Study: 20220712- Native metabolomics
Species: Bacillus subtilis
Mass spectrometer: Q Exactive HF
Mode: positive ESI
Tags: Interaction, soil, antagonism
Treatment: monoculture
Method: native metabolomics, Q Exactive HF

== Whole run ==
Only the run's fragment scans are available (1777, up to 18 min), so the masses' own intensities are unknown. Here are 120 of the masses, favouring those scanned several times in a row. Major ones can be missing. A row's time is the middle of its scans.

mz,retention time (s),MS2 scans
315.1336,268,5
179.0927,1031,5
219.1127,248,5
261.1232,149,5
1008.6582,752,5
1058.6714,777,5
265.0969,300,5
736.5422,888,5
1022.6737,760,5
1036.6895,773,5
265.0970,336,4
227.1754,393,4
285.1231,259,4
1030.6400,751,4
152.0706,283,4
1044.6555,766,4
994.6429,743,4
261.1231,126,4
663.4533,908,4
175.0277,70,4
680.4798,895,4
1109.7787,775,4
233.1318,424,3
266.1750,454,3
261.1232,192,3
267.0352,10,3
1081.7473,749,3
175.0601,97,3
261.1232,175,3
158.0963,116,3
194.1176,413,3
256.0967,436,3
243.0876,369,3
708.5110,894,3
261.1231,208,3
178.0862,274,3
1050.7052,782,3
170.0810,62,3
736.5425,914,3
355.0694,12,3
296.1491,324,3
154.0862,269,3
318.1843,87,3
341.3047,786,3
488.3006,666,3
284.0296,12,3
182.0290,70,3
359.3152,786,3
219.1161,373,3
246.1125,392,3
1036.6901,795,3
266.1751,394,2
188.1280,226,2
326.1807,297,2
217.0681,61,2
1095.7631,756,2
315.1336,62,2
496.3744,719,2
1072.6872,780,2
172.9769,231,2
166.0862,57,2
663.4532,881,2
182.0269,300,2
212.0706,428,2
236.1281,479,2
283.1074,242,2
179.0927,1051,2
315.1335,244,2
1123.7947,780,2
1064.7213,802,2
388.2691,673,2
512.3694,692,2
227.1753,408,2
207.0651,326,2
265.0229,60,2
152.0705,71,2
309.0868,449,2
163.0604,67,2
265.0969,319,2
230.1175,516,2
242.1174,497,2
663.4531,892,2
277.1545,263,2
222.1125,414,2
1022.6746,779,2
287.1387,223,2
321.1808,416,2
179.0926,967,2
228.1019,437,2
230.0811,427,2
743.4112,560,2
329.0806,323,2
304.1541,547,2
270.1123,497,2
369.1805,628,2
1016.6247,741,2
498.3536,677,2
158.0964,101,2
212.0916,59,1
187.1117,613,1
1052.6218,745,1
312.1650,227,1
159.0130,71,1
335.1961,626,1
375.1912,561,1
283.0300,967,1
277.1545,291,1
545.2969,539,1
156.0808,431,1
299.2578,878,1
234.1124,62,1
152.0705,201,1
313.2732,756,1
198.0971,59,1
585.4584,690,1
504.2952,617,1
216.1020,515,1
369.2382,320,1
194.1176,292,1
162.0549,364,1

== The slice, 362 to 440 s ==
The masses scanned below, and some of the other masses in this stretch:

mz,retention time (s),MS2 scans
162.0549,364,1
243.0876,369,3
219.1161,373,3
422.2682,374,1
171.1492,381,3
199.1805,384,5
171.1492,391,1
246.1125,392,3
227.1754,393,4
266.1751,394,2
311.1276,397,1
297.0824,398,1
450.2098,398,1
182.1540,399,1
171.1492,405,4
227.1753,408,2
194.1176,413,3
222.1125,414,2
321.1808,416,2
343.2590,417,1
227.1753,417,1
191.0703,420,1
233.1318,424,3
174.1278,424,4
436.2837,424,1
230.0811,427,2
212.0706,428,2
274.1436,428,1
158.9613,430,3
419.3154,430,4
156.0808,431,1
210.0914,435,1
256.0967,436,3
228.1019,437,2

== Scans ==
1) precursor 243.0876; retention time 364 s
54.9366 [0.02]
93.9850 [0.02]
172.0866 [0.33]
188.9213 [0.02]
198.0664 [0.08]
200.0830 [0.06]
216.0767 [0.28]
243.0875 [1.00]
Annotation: lumichrome, Cc1cc2nc3[nH]c(=O)[nH]c(=O)c3nc2cc1C; C12H10N4O2, [M+H]+. No standard was run. Class: Pteridines and derivatives.
Candidates for C12H10N4O2 [M+H]+, with the chance of each: lumichrome, Cc1cc2nc3[nH]c(=O)[nH]c(=O)c3nc2cc1C 0.94 | something else 0.06
Peak formulas, by exact mass: 172.0866 C10H10N3+ (C2HNO2 lost) | 198.0664 C11H8N3O+ (CH3NO lost) | 200.0830 C11H10N3O+ (HNCO lost) | 216.0767 C11H10N3O2+ (HCN lost) | 243.0875 C12H11N4O2+ precursor

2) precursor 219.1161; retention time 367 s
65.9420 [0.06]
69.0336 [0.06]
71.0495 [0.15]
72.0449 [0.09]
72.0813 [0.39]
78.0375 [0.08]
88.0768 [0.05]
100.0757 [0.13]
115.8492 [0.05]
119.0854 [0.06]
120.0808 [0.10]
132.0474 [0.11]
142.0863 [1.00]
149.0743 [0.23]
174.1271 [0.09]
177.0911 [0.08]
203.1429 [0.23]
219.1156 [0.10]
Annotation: Ion C9H19N2O2S+, likely [M+H]+ of C9H18N2O2S; structure open. Class: Carboxylic acids and derivatives.
Candidates for C9H18N2O2S [M+H]+, with the chance of each: CC(C)C(=O)NCCC(=O)NCCS (in silico) 0.16 | N-[3-oxo-3-(2-sulfanylethylamino)propyl]butanamide, CCCC(=O)NCCC(=O)NCCS 0.08 | something else 0.76
Peak formulas, by exact mass: 69.0336 C4H5O+ (C5H14N2OS lost) | 71.0495 C4H7O+ (C5H12N2OS lost) | 72.0449 C3H6NO+ (C6H13NOS lost) | 72.0813 C4H10N+ (C5H9NO2S lost) | 78.0375 C2H8NS+ (C7H11NO2 lost) | 88.0768 C4H10NO+ (C5H9NOS lost) | 100.0757 C5H10NO+ (C4H9NOS lost) | 119.0854 C9H11+ | 120.0808 C8H10N+ | 132.0474 C5H10NOS+ (C4H9NO lost) | 142.0863 C7H12NO2+ (C2H7NS lost) | 149.0743 C5H13N2OS+ (C4H6O lost) | 219.1156 C9H19N2O2S+ precursor

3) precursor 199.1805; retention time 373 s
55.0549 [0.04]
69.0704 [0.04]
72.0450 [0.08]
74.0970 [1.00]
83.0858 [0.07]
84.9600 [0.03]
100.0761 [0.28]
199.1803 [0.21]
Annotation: Ion C11H23N2O+, likely [M+H]+ of C11H22N2O; structure open. Class: Organic carbonic acids and derivatives.
Candidates for C11H22N2O [M+H]+, with the chance of each: 3-cyclohexyl-1,1-diethylurea, CCN(CC)C(=O)NC1CCCCC1 0.20 | something else 0.80
Peak formulas, by exact mass: 72.0450 C3H6NO+ (C8H17N lost) | 74.0970 C4H12N+ (C7H11NO lost) | 83.0858 C6H11+ (C5H12N2O lost) | 100.0761 C5H10NO+ (C6H13N lost) | 199.1803 C11H23N2O+ precursor

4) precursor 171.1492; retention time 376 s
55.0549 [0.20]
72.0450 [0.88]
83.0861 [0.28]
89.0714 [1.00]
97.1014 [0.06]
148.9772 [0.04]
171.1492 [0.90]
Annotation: Ion C9H19N2O+, likely [M+H]+ of C9H18N2O; structure open.
Candidates for C9H18N2O [M+H]+, with the chance of each: 3-Cyclohexyl-1,1-dimethylurea, CN(C)C(=O)NC1CCCCC1 0.28 | something else 0.72
Peak formulas, by exact mass: 55.0549 C4H7+ (C5H12N2O lost) | 72.0450 C3H6NO+ (C6H13N lost) | 83.0861 C6H11+ (C3H8N2O lost) | 89.0714 C3H9N2O+ (C6H10 lost) | 97.1014 C7H13+ (C2H6N2O lost) | 171.1492 C9H19N2O+ precursor

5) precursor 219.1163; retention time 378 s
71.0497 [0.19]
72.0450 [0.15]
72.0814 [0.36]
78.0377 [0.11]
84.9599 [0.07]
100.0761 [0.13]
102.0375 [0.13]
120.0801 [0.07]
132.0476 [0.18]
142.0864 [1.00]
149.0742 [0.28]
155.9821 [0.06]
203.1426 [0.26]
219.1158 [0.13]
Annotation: Ion C9H19N2O2S+, likely [M+H]+ of C9H18N2O2S; structure open. Class: Carboxylic acids and derivatives.
Candidates for C9H18N2O2S [M+H]+, with the chance of each: CC(C)C(=O)NCCC(=O)NCCS (in silico) 0.16 | N-[3-oxo-3-(2-sulfanylethylamino)propyl]butanamide, CCCC(=O)NCCC(=O)NCCS 0.08 | something else 0.76
Peak formulas, by exact mass: 71.0497 C4H7O+ (C5H12N2OS lost) | 72.0450 C3H6NO+ (C6H13NOS lost) | 72.0814 C4H10N+ (C5H9NO2S lost) | 78.0377 C2H8NS+ (C7H11NO2 lost) | 100.0761 C5H10NO+ (C4H9NOS lost) | 102.0375 C4H8NS+ (C5H11NO2 lost) | 120.0801 C8H10N+ | 132.0476 C5H10NOS+ (C4H9NO lost) | 142.0864 C7H12NO2+ (C2H7NS lost) | 149.0742 C5H13N2OS+ (C4H6O lost) | 219.1158 C9H19N2O2S+ precursor

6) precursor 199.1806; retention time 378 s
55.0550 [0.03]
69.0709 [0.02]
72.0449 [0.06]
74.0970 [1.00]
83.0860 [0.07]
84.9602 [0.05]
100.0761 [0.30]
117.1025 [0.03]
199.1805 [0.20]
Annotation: Ion C11H23N2O+, likely [M+H]+ of C11H22N2O; structure open. Class: Organic carbonic acids and derivatives.
Candidates for C11H22N2O [M+H]+, with the chance of each: 3-cyclohexyl-1,1-diethylurea, CCN(CC)C(=O)NC1CCCCC1 0.20 | something else 0.80
Peak formulas, by exact mass: 72.0449 C3H6NO+ (C8H17N lost) | 74.0970 C4H12N+ (C7H11NO lost) | 83.0860 C6H11+ (C5H12N2O lost) | 100.0761 C5H10NO+ (C6H13N lost) | 199.1805 C11H23N2O+ precursor

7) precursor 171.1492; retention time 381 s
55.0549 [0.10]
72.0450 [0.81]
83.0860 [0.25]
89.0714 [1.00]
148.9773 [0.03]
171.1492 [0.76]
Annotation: Ion C9H19N2O+, likely [M+H]+ of C9H18N2O; structure open.
Candidates for C9H18N2O [M+H]+, with the chance of each: 3-Cyclohexyl-1,1-dimethylurea, CN(C)C(=O)NC1CCCCC1 0.28 | something else 0.72
Peak formulas, by exact mass: 55.0549 C4H7+ (C5H12N2O lost) | 72.0450 C3H6NO+ (C6H13N lost) | 83.0860 C6H11+ (C3H8N2O lost) | 89.0714 C3H9N2O+ (C6H10 lost) | 171.1492 C9H19N2O+ precursor

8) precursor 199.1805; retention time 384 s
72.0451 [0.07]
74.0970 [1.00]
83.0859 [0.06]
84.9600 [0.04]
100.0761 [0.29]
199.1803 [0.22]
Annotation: The ion is C11H23N2O+. Class: Organic carbonic acids and derivatives. Possibly formed in the source.
Peak formulas, by exact mass: 72.0451 C3H6NO+ (C8H17N lost) | 74.0970 C4H12N+ (C7H11NO lost) | 83.0859 C6H11+ (C5H12N2O lost) | 100.0761 C5H10NO+ (C6H13N lost) | 199.1803 C11H23N2O+ precursor

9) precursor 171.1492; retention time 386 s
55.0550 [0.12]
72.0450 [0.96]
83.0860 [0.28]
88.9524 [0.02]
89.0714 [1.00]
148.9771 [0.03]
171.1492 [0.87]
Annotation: Ion C9H19N2O+, likely [M+H]+ of C9H18N2O; structure open.
Candidates for C9H18N2O [M+H]+, with the chance of each: 3-Cyclohexyl-1,1-dimethylurea, CN(C)C(=O)NC1CCCCC1 0.28 | something else 0.72
Peak formulas, by exact mass: 55.0550 C4H7+ (C5H12N2O lost) | 72.0450 C3H6NO+ (C6H13N lost) | 83.0860 C6H11+ (C3H8N2O lost) | 89.0714 C3H9N2O+ (C6H10 lost) | 171.1492 C9H19N2O+ precursor

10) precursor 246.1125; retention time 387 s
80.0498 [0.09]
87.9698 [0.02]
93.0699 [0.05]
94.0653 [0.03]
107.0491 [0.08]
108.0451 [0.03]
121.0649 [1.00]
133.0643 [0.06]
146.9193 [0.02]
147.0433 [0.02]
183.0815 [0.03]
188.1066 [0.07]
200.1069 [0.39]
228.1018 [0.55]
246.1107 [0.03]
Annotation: The ion is C14H16NO3+.
Peak formulas, by exact mass: 80.0498 C5H6N+ (C9H10O3 lost) | 93.0699 C7H9+ (C7H7NO3 lost) | 107.0491 C7H7O+ (C7H9NO2 lost) | 121.0649 C8H9O+ (C6H7NO2 lost) | 133.0643 C9H9O+ (C5H7NO2 lost) | 188.1066 C12H14NO+ (C2H2O2 lost) | 200.1069 C13H14NO+ (CH2O2 lost) | 228.1018 C14H14NO2+ (H2O lost) | 246.1107 C14H16NO3+ precursor

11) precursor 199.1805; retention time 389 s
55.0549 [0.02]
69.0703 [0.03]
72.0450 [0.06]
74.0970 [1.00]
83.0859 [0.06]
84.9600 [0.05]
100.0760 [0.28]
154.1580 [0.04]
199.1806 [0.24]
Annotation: The ion is C11H23N2O+. Class: Organic carbonic acids and derivatives. Possibly formed in the source.
Peak formulas, by exact mass: 72.0450 C3H6NO+ (C8H17N lost) | 74.0970 C4H12N+ (C7H11NO lost) | 83.0859 C6H11+ (C5H12N2O lost) | 100.0760 C5H10NO+ (C6H13N lost) | 199.1806 C11H23N2O+ precursor

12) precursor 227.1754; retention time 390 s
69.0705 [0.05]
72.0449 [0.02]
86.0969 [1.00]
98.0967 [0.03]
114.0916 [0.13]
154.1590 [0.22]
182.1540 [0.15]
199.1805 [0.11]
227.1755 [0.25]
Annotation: The ion is C12H23N2O2+. Class: Carboxylic acids and derivatives.
Peak formulas, by exact mass: 69.0705 C5H9+ (C7H14N2O2 lost) | 86.0969 C5H12N+ (C7H11NO2 lost) | 114.0916 C6H12NO+ (C6H11NO lost) | 154.1590 C10H20N+ (C2H3NO2 lost) | 182.1540 C11H20NO+ (CH3NO lost) | 199.1805 C11H23N2O+ (CO lost) | 227.1755 C12H23N2O2+ precursor

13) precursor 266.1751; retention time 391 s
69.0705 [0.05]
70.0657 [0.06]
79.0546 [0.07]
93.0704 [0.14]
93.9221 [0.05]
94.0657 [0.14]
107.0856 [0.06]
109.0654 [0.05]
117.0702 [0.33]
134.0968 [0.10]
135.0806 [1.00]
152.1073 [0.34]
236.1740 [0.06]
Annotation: The ion is C15H24NO3+.
Peak formulas, by exact mass: 69.0705 C5H9+ (C10H15NO3 lost) | 70.0657 C4H8N+ (C11H16O3 lost) | 79.0546 C6H7+ (C9H17NO3 lost) | 93.0704 C7H9+ (C8H15NO3 lost) | 94.0657 C6H8N+ (C9H16O3 lost) | 107.0856 C8H11+ (C7H13NO3 lost) | 109.0654 C7H9O+ (C8H15NO2 lost) | 117.0702 C9H9+ (C6H15NO3 lost) | 134.0968 C9H12N+ (C6H12O3 lost) | 135.0806 C9H11O+ (C6H13NO2 lost) | 152.1073 C9H14NO+ (C6H10O2 lost)

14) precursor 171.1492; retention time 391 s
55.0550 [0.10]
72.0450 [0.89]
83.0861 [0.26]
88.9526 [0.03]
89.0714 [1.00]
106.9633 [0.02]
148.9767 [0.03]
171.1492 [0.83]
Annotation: Ion C9H19N2O+, likely [M+H]+ of C9H18N2O; structure open.
Candidates for C9H18N2O [M+H]+, with the chance of each: 3-Cyclohexyl-1,1-dimethylurea, CN(C)C(=O)NC1CCCCC1 0.28 | something else 0.72
Peak formulas, by exact mass: 55.0550 C4H7+ (C5H12N2O lost) | 72.0450 C3H6NO+ (C6H13N lost) | 83.0861 C6H11+ (C3H8N2O lost) | 89.0714 C3H9N2O+ (C6H10 lost) | 171.1492 C9H19N2O+ precursor

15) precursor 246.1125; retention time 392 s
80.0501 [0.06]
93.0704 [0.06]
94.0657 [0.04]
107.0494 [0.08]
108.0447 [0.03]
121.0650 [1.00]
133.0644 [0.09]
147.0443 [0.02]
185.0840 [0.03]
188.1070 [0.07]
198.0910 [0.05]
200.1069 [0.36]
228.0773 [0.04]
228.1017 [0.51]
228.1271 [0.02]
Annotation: The ion is C14H16NO3+.
Peak formulas, by exact mass: 80.0501 C5H6N+ (C9H10O3 lost) | 93.0704 C7H9+ (C7H7NO3 lost) | 107.0494 C7H7O+ (C7H9NO2 lost) | 121.0650 C8H9O+ (C6H7NO2 lost) | 133.0644 C9H9O+ (C5H7NO2 lost) | 188.1070 C12H14NO+ (C2H2O2 lost) | 198.0910 C13H12NO+ (CH4O2 lost) | 200.1069 C13H14NO+ (CH2O2 lost) | 228.1017 C14H14NO2+ (H2O lost)

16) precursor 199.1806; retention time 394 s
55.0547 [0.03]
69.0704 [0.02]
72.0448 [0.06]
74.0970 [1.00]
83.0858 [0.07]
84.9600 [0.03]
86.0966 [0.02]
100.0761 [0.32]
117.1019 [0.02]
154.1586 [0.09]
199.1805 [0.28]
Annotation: The ion is C11H23N2O+. Class: Organic carbonic acids and derivatives. Possibly formed in the source.
Peak formulas, by exact mass: 72.0448 C3H6NO+ (C8H17N lost) | 74.0970 C4H12N+ (C7H11NO lost) | 83.0858 C6H11+ (C5H12N2O lost) | 100.0761 C5H10NO+ (C6H13N lost) | 154.1586 C10H20N+ (CH3NO lost) | 199.1805 C11H23N2O+ precursor

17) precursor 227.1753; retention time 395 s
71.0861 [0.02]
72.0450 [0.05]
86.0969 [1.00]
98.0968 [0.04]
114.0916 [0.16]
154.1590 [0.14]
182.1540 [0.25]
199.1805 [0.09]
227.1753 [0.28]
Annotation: The ion is C12H23N2O2+. Class: Carboxylic acids and derivatives.
Peak formulas, by exact mass: 72.0450 C3H6NO+ (C9H17NO lost) | 86.0969 C5H12N+ (C7H11NO2 lost) | 98.0968 C6H12N+ (C6H11NO2 lost) | 114.0916 C6H12NO+ (C6H11NO lost) | 154.1590 C10H20N+ (C2H3NO2 lost) | 182.1540 C11H20NO+ (CH3NO lost) | 199.1805 C11H23N2O+ (CO lost) | 227.1753 C12H23N2O2+ precursor

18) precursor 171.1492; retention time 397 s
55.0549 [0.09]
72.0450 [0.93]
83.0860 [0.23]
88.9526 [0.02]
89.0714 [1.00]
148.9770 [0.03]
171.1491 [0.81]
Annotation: Ion C9H19N2O+, likely [M+H]+ of C9H18N2O; structure open.
Candidates for C9H18N2O [M+H]+, with the chance of each: 3-Cyclohexyl-1,1-dimethylurea, CN(C)C(=O)NC1CCCCC1 0.28 | something else 0.72
Peak formulas, by exact mass: 55.0549 C4H7+ (C5H12N2O lost) | 72.0450 C3H6NO+ (C6H13N lost) | 83.0860 C6H11+ (C3H8N2O lost) | 89.0714 C3H9N2O+ (C6H10 lost) | 171.1491 C9H19N2O+ precursor

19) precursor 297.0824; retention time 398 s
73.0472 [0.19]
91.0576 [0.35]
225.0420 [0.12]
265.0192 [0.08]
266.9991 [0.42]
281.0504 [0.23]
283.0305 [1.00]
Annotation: Probably not a sample metabolite as such: iron adduct ion, FeC10H25O4S+.

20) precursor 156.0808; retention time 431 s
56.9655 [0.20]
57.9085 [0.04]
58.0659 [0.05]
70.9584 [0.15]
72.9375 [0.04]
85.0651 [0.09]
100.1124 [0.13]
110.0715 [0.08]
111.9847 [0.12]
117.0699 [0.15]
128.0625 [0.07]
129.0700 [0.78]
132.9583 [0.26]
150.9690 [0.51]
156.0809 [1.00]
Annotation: Ion formula probably C11H10N+.

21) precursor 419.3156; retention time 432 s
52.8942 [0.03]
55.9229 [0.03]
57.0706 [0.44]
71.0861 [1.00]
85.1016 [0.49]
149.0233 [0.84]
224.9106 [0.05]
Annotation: Candidate ion formulas, none certain: C26H43O4+ 0.80. The first would be C26H42O4 as [M+H]+. If C26H43O4+: fragments: 149.0233 C8H5O3+, 85.1016 C6H13+, 71.0861 C5H11+, 57.0706 C4H9+. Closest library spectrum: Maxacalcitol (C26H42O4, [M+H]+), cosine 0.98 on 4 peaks; too weak to name it.

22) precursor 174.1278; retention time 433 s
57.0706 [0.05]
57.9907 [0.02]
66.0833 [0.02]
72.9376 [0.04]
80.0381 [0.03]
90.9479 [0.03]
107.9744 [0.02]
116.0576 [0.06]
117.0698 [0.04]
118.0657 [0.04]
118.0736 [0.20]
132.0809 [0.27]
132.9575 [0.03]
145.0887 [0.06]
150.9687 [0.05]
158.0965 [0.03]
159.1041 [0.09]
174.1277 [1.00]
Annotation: Ion C12H16N+, likely [M+H]+ of C12H15N; structure open.
Candidates for C12H15N [M+H]+, with the chance of each: 2,2,4-Trimethyl-1,2-dihydroquinoline, CC1=CC(C)(C)Nc2ccccc21 0.33 | CC1Cc2cccc3c2N1C(C)C3 0.04 | something else 0.63
Peak formulas, by exact mass: 57.0706 C4H9+ (C8H7N lost) | 117.0698 C9H9+ (C3H7N lost) | 118.0657 C8H8N+ (C4H8 lost) | 132.0809 C9H10N+ (C3H6 lost) | 145.0887 C10H11N+• | 158.0965 C11H12N+ (CH4 lost) | 159.1041 C11H13N+• | 174.1277 C12H16N+ precursor

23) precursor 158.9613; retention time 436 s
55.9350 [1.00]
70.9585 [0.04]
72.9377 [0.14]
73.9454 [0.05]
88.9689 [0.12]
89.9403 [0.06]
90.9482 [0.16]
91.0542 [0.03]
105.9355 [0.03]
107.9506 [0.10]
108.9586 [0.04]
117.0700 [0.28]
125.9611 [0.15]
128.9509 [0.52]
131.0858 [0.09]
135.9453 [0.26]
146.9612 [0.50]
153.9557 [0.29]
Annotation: Likely salt cluster ion.

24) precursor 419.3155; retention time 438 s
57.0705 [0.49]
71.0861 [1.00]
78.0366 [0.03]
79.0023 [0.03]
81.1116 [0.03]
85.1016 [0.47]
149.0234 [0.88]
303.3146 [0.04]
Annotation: By mass alone: 85.1016 C6H13+, 71.0861 C5H11+.

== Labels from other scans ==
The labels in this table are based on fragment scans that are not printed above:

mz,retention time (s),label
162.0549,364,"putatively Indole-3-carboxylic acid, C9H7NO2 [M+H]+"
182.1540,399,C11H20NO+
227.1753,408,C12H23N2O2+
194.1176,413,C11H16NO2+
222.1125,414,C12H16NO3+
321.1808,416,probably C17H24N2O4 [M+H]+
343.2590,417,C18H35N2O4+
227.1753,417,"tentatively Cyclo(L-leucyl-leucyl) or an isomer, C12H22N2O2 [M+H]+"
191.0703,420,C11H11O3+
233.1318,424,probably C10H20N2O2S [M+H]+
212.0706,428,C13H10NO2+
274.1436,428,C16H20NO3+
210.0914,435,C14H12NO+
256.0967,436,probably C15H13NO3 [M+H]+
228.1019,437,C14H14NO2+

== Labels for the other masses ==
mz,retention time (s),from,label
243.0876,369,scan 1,"lumichrome, C12H10N4O2 [M+H]+"
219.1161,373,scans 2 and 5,probably C9H18N2O2S [M+H]+
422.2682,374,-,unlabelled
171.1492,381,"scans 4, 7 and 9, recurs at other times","probably C9H18N2O [M+H]+ (perhaps background, or a peak's tail)"
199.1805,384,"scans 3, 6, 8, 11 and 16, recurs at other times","probably C11H22N2O [M+H]+ (perhaps background, or a peak's tail)"
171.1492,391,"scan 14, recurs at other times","probably C9H18N2O [M+H]+ (perhaps background, or a peak's tail)"
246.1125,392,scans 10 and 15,C14H16NO3+
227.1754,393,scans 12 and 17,C12H23N2O2+
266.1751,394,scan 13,C15H24NO3+
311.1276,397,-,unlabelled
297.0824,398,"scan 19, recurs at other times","probably an iron adduct ion (perhaps background, or a peak's tail)"
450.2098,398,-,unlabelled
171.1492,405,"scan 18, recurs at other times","probably C9H18N2O [M+H]+ (perhaps background, or a peak's tail)"
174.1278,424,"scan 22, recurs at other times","probably C12H15N [M+H]+ (perhaps background, or a peak's tail)"
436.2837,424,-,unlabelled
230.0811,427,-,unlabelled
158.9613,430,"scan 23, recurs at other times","probably a salt cluster ion (perhaps background, or a peak's tail)"
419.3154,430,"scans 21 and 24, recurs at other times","unlabelled (perhaps background, or a peak's tail)"
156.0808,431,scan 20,tentatively C11H10N+